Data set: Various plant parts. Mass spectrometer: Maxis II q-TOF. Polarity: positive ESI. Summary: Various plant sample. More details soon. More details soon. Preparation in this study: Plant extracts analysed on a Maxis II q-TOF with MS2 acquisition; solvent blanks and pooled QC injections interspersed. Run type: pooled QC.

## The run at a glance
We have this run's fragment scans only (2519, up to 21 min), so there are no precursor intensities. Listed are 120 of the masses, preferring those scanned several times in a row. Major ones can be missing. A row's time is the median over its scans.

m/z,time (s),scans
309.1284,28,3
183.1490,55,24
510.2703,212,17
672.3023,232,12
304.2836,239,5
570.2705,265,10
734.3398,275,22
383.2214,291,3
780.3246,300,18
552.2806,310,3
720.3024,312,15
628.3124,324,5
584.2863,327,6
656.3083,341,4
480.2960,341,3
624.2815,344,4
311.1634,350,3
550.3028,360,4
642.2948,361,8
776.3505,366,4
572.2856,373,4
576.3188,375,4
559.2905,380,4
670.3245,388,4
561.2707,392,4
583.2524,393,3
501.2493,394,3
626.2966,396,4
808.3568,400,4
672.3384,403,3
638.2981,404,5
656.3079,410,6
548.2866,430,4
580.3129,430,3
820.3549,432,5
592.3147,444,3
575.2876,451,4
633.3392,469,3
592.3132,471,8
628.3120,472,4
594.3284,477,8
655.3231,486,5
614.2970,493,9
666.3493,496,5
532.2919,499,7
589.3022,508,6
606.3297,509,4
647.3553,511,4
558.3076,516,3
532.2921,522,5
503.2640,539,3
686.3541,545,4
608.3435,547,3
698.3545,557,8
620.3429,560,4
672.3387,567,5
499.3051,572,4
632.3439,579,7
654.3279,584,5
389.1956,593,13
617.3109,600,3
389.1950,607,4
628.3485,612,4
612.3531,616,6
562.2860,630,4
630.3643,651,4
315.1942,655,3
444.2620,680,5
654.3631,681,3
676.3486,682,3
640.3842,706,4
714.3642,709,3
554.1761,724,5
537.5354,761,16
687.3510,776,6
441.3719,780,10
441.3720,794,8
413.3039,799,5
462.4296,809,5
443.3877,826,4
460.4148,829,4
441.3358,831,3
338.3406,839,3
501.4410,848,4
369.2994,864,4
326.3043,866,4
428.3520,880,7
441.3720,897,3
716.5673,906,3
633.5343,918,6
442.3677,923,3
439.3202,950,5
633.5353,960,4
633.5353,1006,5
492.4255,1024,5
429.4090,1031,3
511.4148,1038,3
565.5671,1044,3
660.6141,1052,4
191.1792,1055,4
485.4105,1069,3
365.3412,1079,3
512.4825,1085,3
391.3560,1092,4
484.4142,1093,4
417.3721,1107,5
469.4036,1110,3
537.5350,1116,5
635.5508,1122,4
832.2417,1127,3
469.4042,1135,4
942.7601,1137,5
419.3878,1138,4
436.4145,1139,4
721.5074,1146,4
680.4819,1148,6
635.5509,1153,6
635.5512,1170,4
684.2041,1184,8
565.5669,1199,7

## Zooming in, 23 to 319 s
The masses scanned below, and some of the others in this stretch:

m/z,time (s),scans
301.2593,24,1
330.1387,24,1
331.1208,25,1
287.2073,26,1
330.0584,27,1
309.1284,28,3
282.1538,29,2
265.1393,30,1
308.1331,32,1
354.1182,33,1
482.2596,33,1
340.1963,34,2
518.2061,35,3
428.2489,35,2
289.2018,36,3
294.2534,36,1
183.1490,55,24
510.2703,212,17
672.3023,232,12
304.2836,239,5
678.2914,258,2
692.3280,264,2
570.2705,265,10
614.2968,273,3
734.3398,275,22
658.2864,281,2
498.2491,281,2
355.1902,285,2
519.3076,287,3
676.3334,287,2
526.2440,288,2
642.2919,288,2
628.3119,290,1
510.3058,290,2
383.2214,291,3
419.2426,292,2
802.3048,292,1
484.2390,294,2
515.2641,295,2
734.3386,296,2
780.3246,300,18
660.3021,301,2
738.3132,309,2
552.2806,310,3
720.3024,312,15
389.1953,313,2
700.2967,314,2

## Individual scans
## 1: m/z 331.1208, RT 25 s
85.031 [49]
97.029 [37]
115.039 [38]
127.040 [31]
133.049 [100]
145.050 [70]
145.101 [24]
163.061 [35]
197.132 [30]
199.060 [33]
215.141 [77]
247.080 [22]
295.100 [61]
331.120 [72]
Mass differences fit 2 H2O to 295.100. No formula scored well. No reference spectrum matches.

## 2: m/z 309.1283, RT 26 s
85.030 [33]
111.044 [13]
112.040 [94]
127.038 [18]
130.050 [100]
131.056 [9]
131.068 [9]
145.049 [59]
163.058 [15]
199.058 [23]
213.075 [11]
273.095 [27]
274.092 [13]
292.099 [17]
Tentative composition C11H21N2O8+. A better scan would help confirm this. Confidence 0.74.
Peak assignments:
  85.030 = C4H5O2+
  111.044 = C6H7O2+ (C5H14N2O6 lost)
  112.040 = C5H6NO2+ (C6H15NO6 lost)
  127.038 = C6H7O3+ (C5H14N2O5 lost)
  130.050 = C5H8NO3+ (C6H13NO5 lost)
  131.068 = C6H11O3+ (C5H10N2O5 lost)
  145.049 = C6H9O4+ (C5H12N2O4 lost)
  163.058 = C6H11O5+ (C5H10N2O3 lost)
  199.058 = C9H11O5+
  213.075 = C10H13O5+
  274.092 = C11H16NO7+ (H2O + NH3 lost)
  292.099 = C11H18NO8+ (NH3 lost)

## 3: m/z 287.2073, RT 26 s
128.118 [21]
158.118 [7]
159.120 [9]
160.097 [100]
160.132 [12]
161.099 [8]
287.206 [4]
Formula candidates: C13H27N4O3+ 0.52. Top candidate: [M+H]+ of C13H26N4O3. Assuming C13H27N4O3+: assigned product ions: 160.132 C8H18NO2+, 160.097 C7H14NO3+, 158.118 C8H16NO2+, 128.118 C6H14N3+. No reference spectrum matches.

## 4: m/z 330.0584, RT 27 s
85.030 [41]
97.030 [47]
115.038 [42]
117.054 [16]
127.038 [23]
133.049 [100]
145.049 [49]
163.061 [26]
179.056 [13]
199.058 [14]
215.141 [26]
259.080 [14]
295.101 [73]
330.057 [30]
Tentative composition C11H17KNO8+. Another ion of the same compound would help confirm this. Confidence 0.72.
Peak assignments:
  97.030 = C5H5O2+
  115.038 = C5H7O3+
  117.054 = C5H9O3+
  127.038 = C6H7O3+
  133.049 = C5H9O4+ (C6H8KNO4 lost)
  145.049 = C6H9O4+ (C5H8KNO4 lost)
  163.061 = C6H11O5+ (C5H6KNO3 lost)
  179.056 = C6H11O6+ (C5H6KNO2 lost)
  199.058 = C9H11O5+ (C2H6KNO3 lost)
  259.080 = C11H15O7+ (H2KNO lost)
  330.057 = precursor

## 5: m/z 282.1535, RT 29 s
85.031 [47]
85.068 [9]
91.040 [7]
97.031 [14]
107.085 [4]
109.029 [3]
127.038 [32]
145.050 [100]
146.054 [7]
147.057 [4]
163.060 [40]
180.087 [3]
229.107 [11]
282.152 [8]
Tentative composition C11H24NO7+. Confidence 0.59.
Peak assignments:
  91.040 = C3H7O3+ (C8H17NO4 lost)
  127.038 = C6H7O3+
  145.050 = C6H9O4+
  163.060 = C6H11O5+ (C5H13NO2 lost)
  229.107 = C11H17O5+ (2 H2O + NH3 lost)
  282.152 = precursor

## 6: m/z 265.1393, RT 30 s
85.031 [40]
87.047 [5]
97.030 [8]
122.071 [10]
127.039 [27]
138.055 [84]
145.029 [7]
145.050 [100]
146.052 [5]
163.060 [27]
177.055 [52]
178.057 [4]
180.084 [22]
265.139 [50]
Ion C10H21N2O6+, likely [M+NH4]+ of C10H17NO6; structure open. Confidence 0.88. Class: Organooxygen compounds. A better scan would help confirm this.
Peak assignments:
  97.030 = C5H5O2+
  127.039 = C6H7O3+
  138.055 = C7H8NO2+
  145.029 = C9H5O2+
  145.050 = C6H9O4+ (C4H12N2O2 lost)
  163.060 = C6H11O5+ (C4H10N2O lost)
  265.139 = precursor
Possible structures for C10H17NO6 [M+NH4]+ (probability):
  Linamarin, CC(C)(C#N)OC1OC(CO)C(O)C(O)C1O: 0.45
  other: 0.55

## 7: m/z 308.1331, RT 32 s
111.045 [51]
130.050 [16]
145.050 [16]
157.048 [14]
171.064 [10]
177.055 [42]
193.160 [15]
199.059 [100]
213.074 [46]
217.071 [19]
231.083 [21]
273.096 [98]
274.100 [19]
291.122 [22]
Mass differences fit H2O + NH3 to 273.096, C3H9NO2 to 217.071. No formula scored well. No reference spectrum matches.

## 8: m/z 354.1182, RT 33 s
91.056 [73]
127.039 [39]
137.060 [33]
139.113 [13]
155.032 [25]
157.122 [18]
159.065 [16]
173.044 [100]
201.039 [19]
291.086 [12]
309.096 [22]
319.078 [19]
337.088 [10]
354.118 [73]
Tentative composition C16H20NO8+. Another ion of the same compound would help confirm this. Confidence 0.52.
Peak assignments:
  91.056 = C7H7+
  127.039 = C6H7O3+
  137.060 = C8H9O2+
  139.113 = C9H15O+
  155.032 = C7H7O4+ (C9H13NO4 lost)
  159.065 = C7H11O4+ (C9H9NO4 lost)
  173.044 = C7H9O5+ (C9H11NO3 lost)
  201.039 = C8H9O6+ (C8H11NO2 lost)
  291.086 = C15H15O6+ (CH5NO2 lost)
  309.096 = C15H17O7+ (CH3NO lost)
  319.078 = C16H15O7+ (H2O + NH3 lost)
  337.088 = C16H17O8+ (NH3 lost)
  354.118 = precursor

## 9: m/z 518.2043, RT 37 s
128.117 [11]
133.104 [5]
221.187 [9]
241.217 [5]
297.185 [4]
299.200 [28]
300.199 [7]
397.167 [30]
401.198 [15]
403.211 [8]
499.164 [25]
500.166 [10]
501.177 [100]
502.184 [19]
Tentative composition C23H36NO10S+. Confidence 0.53.
Peak assignments:
  133.104 = C7H17S+
  241.217 = C15H29O2+
  299.200 = C20H27O2+
  397.167 = C20H29O6S+ (C3H7NO4 lost)
  401.198 = C20H33O6S+ (C3H3NO4 lost)
  403.211 = C20H35O6S+ (C3HNO4 lost)
  501.177 = C23H33O10S+ (NH3 lost)

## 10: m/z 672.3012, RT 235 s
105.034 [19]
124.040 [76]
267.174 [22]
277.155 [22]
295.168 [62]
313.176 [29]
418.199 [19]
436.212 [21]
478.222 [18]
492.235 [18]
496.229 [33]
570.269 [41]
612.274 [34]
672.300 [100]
Tentative composition C35H46NO12+. Confidence 0.75.
Peak assignments:
  105.034 = C7H5O+
  124.040 = C6H6NO2+
  267.174 = C19H23O+
  277.155 = C20H21O+
  295.168 = C20H23O2+
  313.176 = C20H25O3+
  418.199 = C26H28NO4+
  492.235 = C29H34NO6+ (C6H12O6 lost)
  496.229 = C28H34NO7+ (C7H12O5 lost)
  570.269 = C31H40NO9+ (C4H6O3 lost)
  612.274 = C33H42NO10+ (C2H4O2 lost)
  672.300 = precursor

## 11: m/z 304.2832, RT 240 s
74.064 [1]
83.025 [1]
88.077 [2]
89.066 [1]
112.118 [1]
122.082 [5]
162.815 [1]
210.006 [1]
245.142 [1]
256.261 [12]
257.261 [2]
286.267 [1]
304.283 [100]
Tentatively N,N-bis(2-hydroxyethyl)tridecan-1-amine oxide, CCCCCCCCCCCCC[N+]([O-])(CCO)CCO or a related isomer (C17H37NO3, [M+H]+). Confidence 0.50. Class: Organonitrogen compounds. A better scan would help confirm this.
Peak assignments:
  88.077 = C4H10NO+
  122.082 = C4H12NO3+ (C13H26 lost)
  256.261 = C16H34NO+ (CH4O2 lost)
  304.283 = precursor

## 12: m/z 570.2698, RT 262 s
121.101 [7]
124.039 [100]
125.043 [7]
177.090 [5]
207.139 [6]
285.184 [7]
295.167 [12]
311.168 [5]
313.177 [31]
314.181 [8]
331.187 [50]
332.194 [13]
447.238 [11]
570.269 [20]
Ion C31H40NO9+, likely [M+H]+ of C31H39NO9; structure open. Confidence 0.87.
Peak assignments:
  121.101 = C9H13+
  124.039 = C6H6NO2+
  177.090 = C11H13O2+
  207.139 = C13H19O2+
  285.184 = C19H25O2+
  295.167 = C20H23O2+
  311.168 = C13H27O8+
  313.177 = C20H25O3+
  331.187 = C20H27O4+
  447.238 = C25H35O7+ (C6H5NO2 lost)
  570.269 = precursor

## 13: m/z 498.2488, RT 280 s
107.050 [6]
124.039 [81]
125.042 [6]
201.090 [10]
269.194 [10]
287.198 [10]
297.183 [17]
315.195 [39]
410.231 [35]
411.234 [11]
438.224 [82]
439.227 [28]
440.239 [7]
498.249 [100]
Ion C28H36NO7+, likely [M+H]+ of C28H35NO7; structure open. Confidence 0.72. Class: Prenol lipids.
Peak assignments:
  107.050 = C7H7O+
  124.039 = C6H6NO2+
  201.090 = C13H13O2+
  287.198 = C19H27O2+
  297.183 = C20H25O2+
  315.195 = C20H27O3+ (C8H9NO4 lost)
  410.231 = C25H32NO4+ (C3H4O3 lost)
  438.224 = C26H32NO5+ (C2H4O2 lost)
  440.239 = C26H34NO5+ (C2H2O2 lost)
  498.249 = precursor

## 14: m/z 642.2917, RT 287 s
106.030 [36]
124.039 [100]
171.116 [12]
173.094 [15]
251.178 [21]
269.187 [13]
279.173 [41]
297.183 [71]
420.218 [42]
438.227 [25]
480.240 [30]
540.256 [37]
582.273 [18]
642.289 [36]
Tentatively C=C1C(OC(C)=O)CC(OC(=O)c2cccnc2)C(C)(C)C=CC(C)C(=O)C2(OC(C)=O)CC(C)C(OC(C)=O)C2C1OC(C)=O or a related isomer (C34H43NO11, [M+H]+). Confidence 0.51.
Peak assignments:
  106.030 = C6H4NO+
  124.039 = C6H6NO2+
  171.116 = C13H15+
  173.094 = C12H13O+
  251.178 = C19H23+
  269.187 = C19H25O+
  279.173 = C20H23O+
  297.183 = C20H25O2+
  438.227 = C26H32NO5+
  480.240 = C28H34NO6+ (C6H10O5 lost)
  540.256 = C30H38NO8+ (C4H6O3 lost)
  582.273 = C32H40NO9+ (C2H4O2 lost)
  642.289 = precursor
Possible structures for C34H43NO11 [M+H]+ (probability):
  C=C1C(OC(C)=O)CC(OC(=O)c2cccnc2)C(C)(C)C=CC(C)C(=O)C2(OC(C)=O)CC(C)C(OC(C)=O)C2C1OC(C)=O: 0.27
  C=C1CC(OC(C)=O)C(OC(=O)c2cccnc2)C(C)(C)C=CC(C)C(=O)C2(OC(C)=O)CC(C)C(OC(C)=O)C2C1OC(C)=O: 0.08
  other: 0.65

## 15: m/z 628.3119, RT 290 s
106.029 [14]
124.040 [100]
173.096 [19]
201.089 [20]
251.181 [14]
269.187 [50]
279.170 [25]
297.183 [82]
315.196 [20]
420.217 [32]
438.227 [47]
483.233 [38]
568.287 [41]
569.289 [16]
The ion is C34H46NO10+. Confidence 0.97. Class: Prenol lipids. A better scan would help confirm this.
Peak assignments:
  173.096 = C12H13O+
  201.089 = C13H13O2+
  251.181 = C19H23+
  269.187 = C19H25O+
  297.183 = C20H25O2+
  315.196 = C20H27O3+
  438.227 = C26H32NO5+ (C8H14O5 lost)
  483.233 = C28H35O7+ (C6H11NO3 lost)
  568.287 = C32H42NO8+ (C2H4O2 lost)

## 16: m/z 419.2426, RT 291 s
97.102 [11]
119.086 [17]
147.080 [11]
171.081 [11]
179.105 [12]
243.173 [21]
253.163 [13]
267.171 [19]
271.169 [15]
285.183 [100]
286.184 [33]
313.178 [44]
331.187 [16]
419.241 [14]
Ion C24H35O6+, likely [M+H]+ of C24H34O6; structure open. Confidence 0.81.
Peak assignments:
  97.102 = C7H13+
  119.086 = C9H11+
  147.080 = C10H11O+
  171.081 = C12H11O+
  179.105 = C11H15O2+
  243.173 = C17H23O+ (C7H12O5 lost)
  253.163 = C11H25O6+ (C13H10 lost)
  267.171 = C19H23O+ (C5H12O5 lost)
  271.169 = C18H23O2+ (C6H12O4 lost)
  285.183 = C19H25O2+ (C5H10O4 lost)
  313.178 = C20H25O3+ (C4H10O3 lost)
  331.187 = C20H27O4+ (C4H8O2 lost)
  419.241 = precursor

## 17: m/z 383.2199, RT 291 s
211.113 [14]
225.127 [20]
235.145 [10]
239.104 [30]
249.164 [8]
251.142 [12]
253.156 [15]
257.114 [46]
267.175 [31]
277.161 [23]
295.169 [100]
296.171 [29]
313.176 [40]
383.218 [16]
Tentative composition C24H31O4+. Confidence 0.89.
Peak assignments:
  211.113 = C15H15O+ (C9H16O3 lost)
  225.127 = C16H17O+ (C8H14O3 lost)
  239.104 = C16H15O2+ (C8H16O2 lost)
  249.164 = C19H21+ (C5H10O4 lost)
  251.142 = C18H19O+ (C6H12O3 lost)
  253.156 = C18H21O+ (C6H10O3 lost)
  257.114 = C16H17O3+ (C8H14O lost)
  267.175 = C19H23O+ (C5H8O3 lost)
  277.161 = C20H21O+ (C4H10O3 lost)
  295.169 = C20H23O2+ (C4H8O2 lost)
  313.176 = C20H25O3+ (C4H6O lost)
  383.218 = precursor

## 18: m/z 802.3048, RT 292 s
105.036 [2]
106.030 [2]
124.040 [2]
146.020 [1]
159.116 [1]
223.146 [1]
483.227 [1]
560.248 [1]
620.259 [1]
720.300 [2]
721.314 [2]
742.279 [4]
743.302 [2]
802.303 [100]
Tentative composition C41H49NNaO14+. Confidence 0.67.
Peak assignments:
  124.040 = C6H6NO2+
  146.020 = C6H5NNaO2+
  721.314 = C40H49O12+ (CNNaO2 lost)
  742.279 = C39H45NNaO12+ (C2H4O2 lost)
  743.302 = C40H48NaO12+ (CHNO2 lost)
  802.303 = precursor

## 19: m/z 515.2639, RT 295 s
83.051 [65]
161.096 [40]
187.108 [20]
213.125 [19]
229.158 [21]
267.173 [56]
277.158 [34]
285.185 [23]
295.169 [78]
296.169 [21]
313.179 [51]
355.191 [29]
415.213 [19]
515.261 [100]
Ion C27H40NaO8+, likely [M+Na]+ of C27H40O8; structure open. Another ion of the same compound would help confirm this. Confidence 0.82.
Peak assignments:
  83.051 = C5H7O+
  161.096 = C11H13O+
  187.108 = C11H16NaO+
  515.261 = precursor

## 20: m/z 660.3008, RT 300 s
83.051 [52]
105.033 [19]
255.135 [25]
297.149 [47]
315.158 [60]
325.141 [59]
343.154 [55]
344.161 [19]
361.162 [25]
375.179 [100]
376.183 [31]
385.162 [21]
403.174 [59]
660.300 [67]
Formula candidates: C34H46NO12+ 0.22. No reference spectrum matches.

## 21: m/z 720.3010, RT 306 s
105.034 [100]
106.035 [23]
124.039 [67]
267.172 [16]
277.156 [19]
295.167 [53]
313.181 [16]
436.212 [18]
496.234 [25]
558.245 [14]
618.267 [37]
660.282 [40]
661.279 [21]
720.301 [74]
Ion C39H46NO12+, likely [M+H]+ of C39H45NO12; structure open. Confidence 0.85.
Peak assignments:
  105.034 = C7H5O+
  124.039 = C6H6NO2+
  267.172 = C19H23O+
  277.156 = C20H21O+
  295.167 = C20H23O2+
  558.245 = C33H36NO7+ (C6H10O5 lost)
  618.267 = C35H40NO9+ (C4H6O3 lost)
  660.282 = C37H42NO10+ (C2H4O2 lost)
  720.301 = precursor

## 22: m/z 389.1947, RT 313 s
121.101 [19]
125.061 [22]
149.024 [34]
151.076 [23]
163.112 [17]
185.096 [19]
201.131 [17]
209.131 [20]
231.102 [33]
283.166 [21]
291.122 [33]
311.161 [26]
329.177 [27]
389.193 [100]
The ion is C22H29O6+. A better scan would help confirm this. Confidence 0.95.
Peak assignments:
  121.101 = C9H13+
  125.061 = C7H9O2+
  149.024 = C8H5O3+
  151.076 = C9H11O2+
  163.112 = C11H15O+
  185.096 = C13H13O+
  209.131 = C16H17+ (C6H12O6 lost)
  231.102 = C14H15O3+ (C8H14O3 lost)
  283.166 = C19H23O2+ (C3H6O4 lost)
  291.122 = C16H19O5+ (C6H10O lost)
  311.161 = C20H23O3+ (C2H6O3 lost)
  329.177 = C20H25O4+ (C2H4O2 lost)
  389.193 = precursor

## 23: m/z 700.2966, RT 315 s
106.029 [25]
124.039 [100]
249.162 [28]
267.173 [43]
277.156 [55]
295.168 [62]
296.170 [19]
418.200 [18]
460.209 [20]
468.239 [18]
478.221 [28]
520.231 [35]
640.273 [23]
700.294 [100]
Tentative composition C36H46NO13+. Confidence 0.82.
Peak assignments:
  106.029 = C6H4NO+
  124.039 = C6H6NO2+
  249.162 = C19H21+
  267.173 = C19H23O+
  277.156 = C20H21O+
  295.168 = C20H23O2+
  418.200 = C26H28NO4+
  460.209 = C28H30NO5+
  478.221 = C28H32NO6+
  520.231 = C30H34NO7+ (C6H12O6 lost)
  640.273 = C34H42NO11+ (C2H4O2 lost)
  700.294 = precursor

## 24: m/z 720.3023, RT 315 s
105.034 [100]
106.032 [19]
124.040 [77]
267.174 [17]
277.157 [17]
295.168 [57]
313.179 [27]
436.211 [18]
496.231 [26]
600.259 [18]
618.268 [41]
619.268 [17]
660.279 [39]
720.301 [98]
Ion C39H46NO12+, likely [M+H]+ of C39H45NO12; structure open. Confidence 0.86.
Peak assignments:
  105.034 = C7H5O+
  124.040 = C6H6NO2+
  267.174 = C19H23O+
  277.157 = C20H21O+
  295.168 = C20H23O2+
  313.179 = C20H25O3+
  436.211 = C26H30NO5+
  496.231 = C28H34NO7+
  600.259 = C35H38NO8+ (C4H8O4 lost)
  618.268 = C35H40NO9+ (C4H6O3 lost)
  660.279 = C37H42NO10+ (C2H4O2 lost)
  720.301 = precursor

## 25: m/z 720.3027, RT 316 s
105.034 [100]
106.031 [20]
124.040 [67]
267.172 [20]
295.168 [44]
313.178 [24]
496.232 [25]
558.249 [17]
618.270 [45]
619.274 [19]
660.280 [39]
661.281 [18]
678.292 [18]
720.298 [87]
Ion C39H46NO12+, likely [M+H]+ of C39H45NO12; structure open. Confidence 0.86.
Peak assignments:
  105.034 = C7H5O+
  124.040 = C6H6NO2+
  267.172 = C19H23O+
  295.168 = C20H23O2+
  313.178 = C20H25O3+
  558.249 = C33H36NO7+ (C6H10O5 lost)
  618.270 = C35H40NO9+ (C4H6O3 lost)
  660.280 = C37H42NO10+ (C2H4O2 lost)
  678.292 = C37H44NO11+ (C2H2O lost)
  720.298 = precursor

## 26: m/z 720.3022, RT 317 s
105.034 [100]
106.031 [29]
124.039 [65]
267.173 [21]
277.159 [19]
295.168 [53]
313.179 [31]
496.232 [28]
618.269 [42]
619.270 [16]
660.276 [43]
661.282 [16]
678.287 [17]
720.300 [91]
Ion C39H46NO12+, likely [M+H]+ of C39H45NO12; structure open. Confidence 0.86.
Peak assignments:
  105.034 = C7H5O+
  124.039 = C6H6NO2+
  267.173 = C19H23O+
  277.159 = C20H21O+
  295.168 = C20H23O2+
  313.179 = C20H25O3+
  618.269 = C35H40NO9+ (C4H6O3 lost)
  660.276 = C37H42NO10+ (C2H4O2 lost)
  678.287 = C37H44NO11+ (C2H2O lost)
  720.300 = precursor

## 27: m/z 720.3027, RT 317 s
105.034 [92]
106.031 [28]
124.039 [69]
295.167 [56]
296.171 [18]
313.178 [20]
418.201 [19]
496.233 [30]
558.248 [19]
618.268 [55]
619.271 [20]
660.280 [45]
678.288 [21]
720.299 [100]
Ion C39H46NO12+, likely [M+H]+ of C39H45NO12; structure open. Confidence 0.86.
Peak assignments:
  105.034 = C7H5O+
  124.039 = C6H6NO2+
  295.167 = C20H23O2+
  313.178 = C20H25O3+
  558.248 = C33H36NO7+ (C6H10O5 lost)
  618.268 = C35H40NO9+ (C4H6O3 lost)
  660.280 = C37H42NO10+ (C2H4O2 lost)
  678.288 = C37H44NO11+ (C2H2O lost)
  720.299 = precursor

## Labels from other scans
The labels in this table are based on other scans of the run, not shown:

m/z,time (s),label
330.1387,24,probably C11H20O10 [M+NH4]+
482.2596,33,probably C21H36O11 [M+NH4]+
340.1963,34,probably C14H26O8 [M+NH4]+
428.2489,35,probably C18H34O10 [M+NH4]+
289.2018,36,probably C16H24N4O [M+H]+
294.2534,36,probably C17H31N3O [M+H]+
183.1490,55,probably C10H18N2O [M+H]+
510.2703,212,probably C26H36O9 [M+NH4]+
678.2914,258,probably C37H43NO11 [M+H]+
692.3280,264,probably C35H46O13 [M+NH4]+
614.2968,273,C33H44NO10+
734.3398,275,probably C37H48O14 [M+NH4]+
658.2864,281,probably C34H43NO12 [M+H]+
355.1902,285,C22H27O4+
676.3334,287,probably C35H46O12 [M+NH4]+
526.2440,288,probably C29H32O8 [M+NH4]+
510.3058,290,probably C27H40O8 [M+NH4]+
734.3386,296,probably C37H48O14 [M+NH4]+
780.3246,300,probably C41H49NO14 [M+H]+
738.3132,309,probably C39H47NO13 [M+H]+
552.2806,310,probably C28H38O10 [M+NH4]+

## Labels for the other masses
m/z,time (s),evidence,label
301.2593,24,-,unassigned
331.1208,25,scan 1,unassigned
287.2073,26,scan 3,unassigned
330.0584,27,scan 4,tentatively C11H17KNO8+
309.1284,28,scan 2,tentatively C11H21N2O8+
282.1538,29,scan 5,tentatively C11H24NO7+
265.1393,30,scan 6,probably C10H17NO6 [M+NH4]+
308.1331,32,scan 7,unassigned
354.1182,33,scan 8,tentatively C16H20NO8+
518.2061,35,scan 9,tentatively C23H36NO10S+
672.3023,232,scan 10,tentatively C35H46NO12+
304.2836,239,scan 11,"tentatively N,N-bis(2-hydroxyethyl)tridecan-1-amine oxide or an isomer, C17H37NO3 [M+H]+, usually a lab contaminant"
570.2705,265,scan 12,probably C31H39NO9 [M+H]+
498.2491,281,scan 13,probably C28H35NO7 [M+H]+
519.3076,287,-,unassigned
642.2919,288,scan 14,"tentatively C=C1C(OC(C)=O)CC(OC(=O)c2cccnc2)C(C)(C)C=CC(C)C(=O)C2(OC(C)=O)CC(C)C(OC(C)=O)C2C1OC(C)=O or an isomer, C34H43NO11 [M+H]+"
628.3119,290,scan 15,probably C34H46NO10+
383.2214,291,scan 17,tentatively C24H31O4+
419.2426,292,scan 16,probably C24H34O6 [M+H]+
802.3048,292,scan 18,tentatively C41H49NNaO14+
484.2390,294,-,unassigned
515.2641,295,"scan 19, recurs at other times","probably C27H40O8 [M+Na]+ (perhaps background, or a peak's tail)"
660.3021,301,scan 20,unassigned
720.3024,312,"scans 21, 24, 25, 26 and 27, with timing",probably [M+H-H2O]+ of the molecule that gives 738.3132 (C39H47NO13)
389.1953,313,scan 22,probably C22H29O6+
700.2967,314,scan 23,tentatively C36H46NO13+

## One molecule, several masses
- At 309 s, 2 masses probably come from one molecule, C39H47NO13: 738.3132 [M+H]+ and 720.3024 [M+H-H2O]+.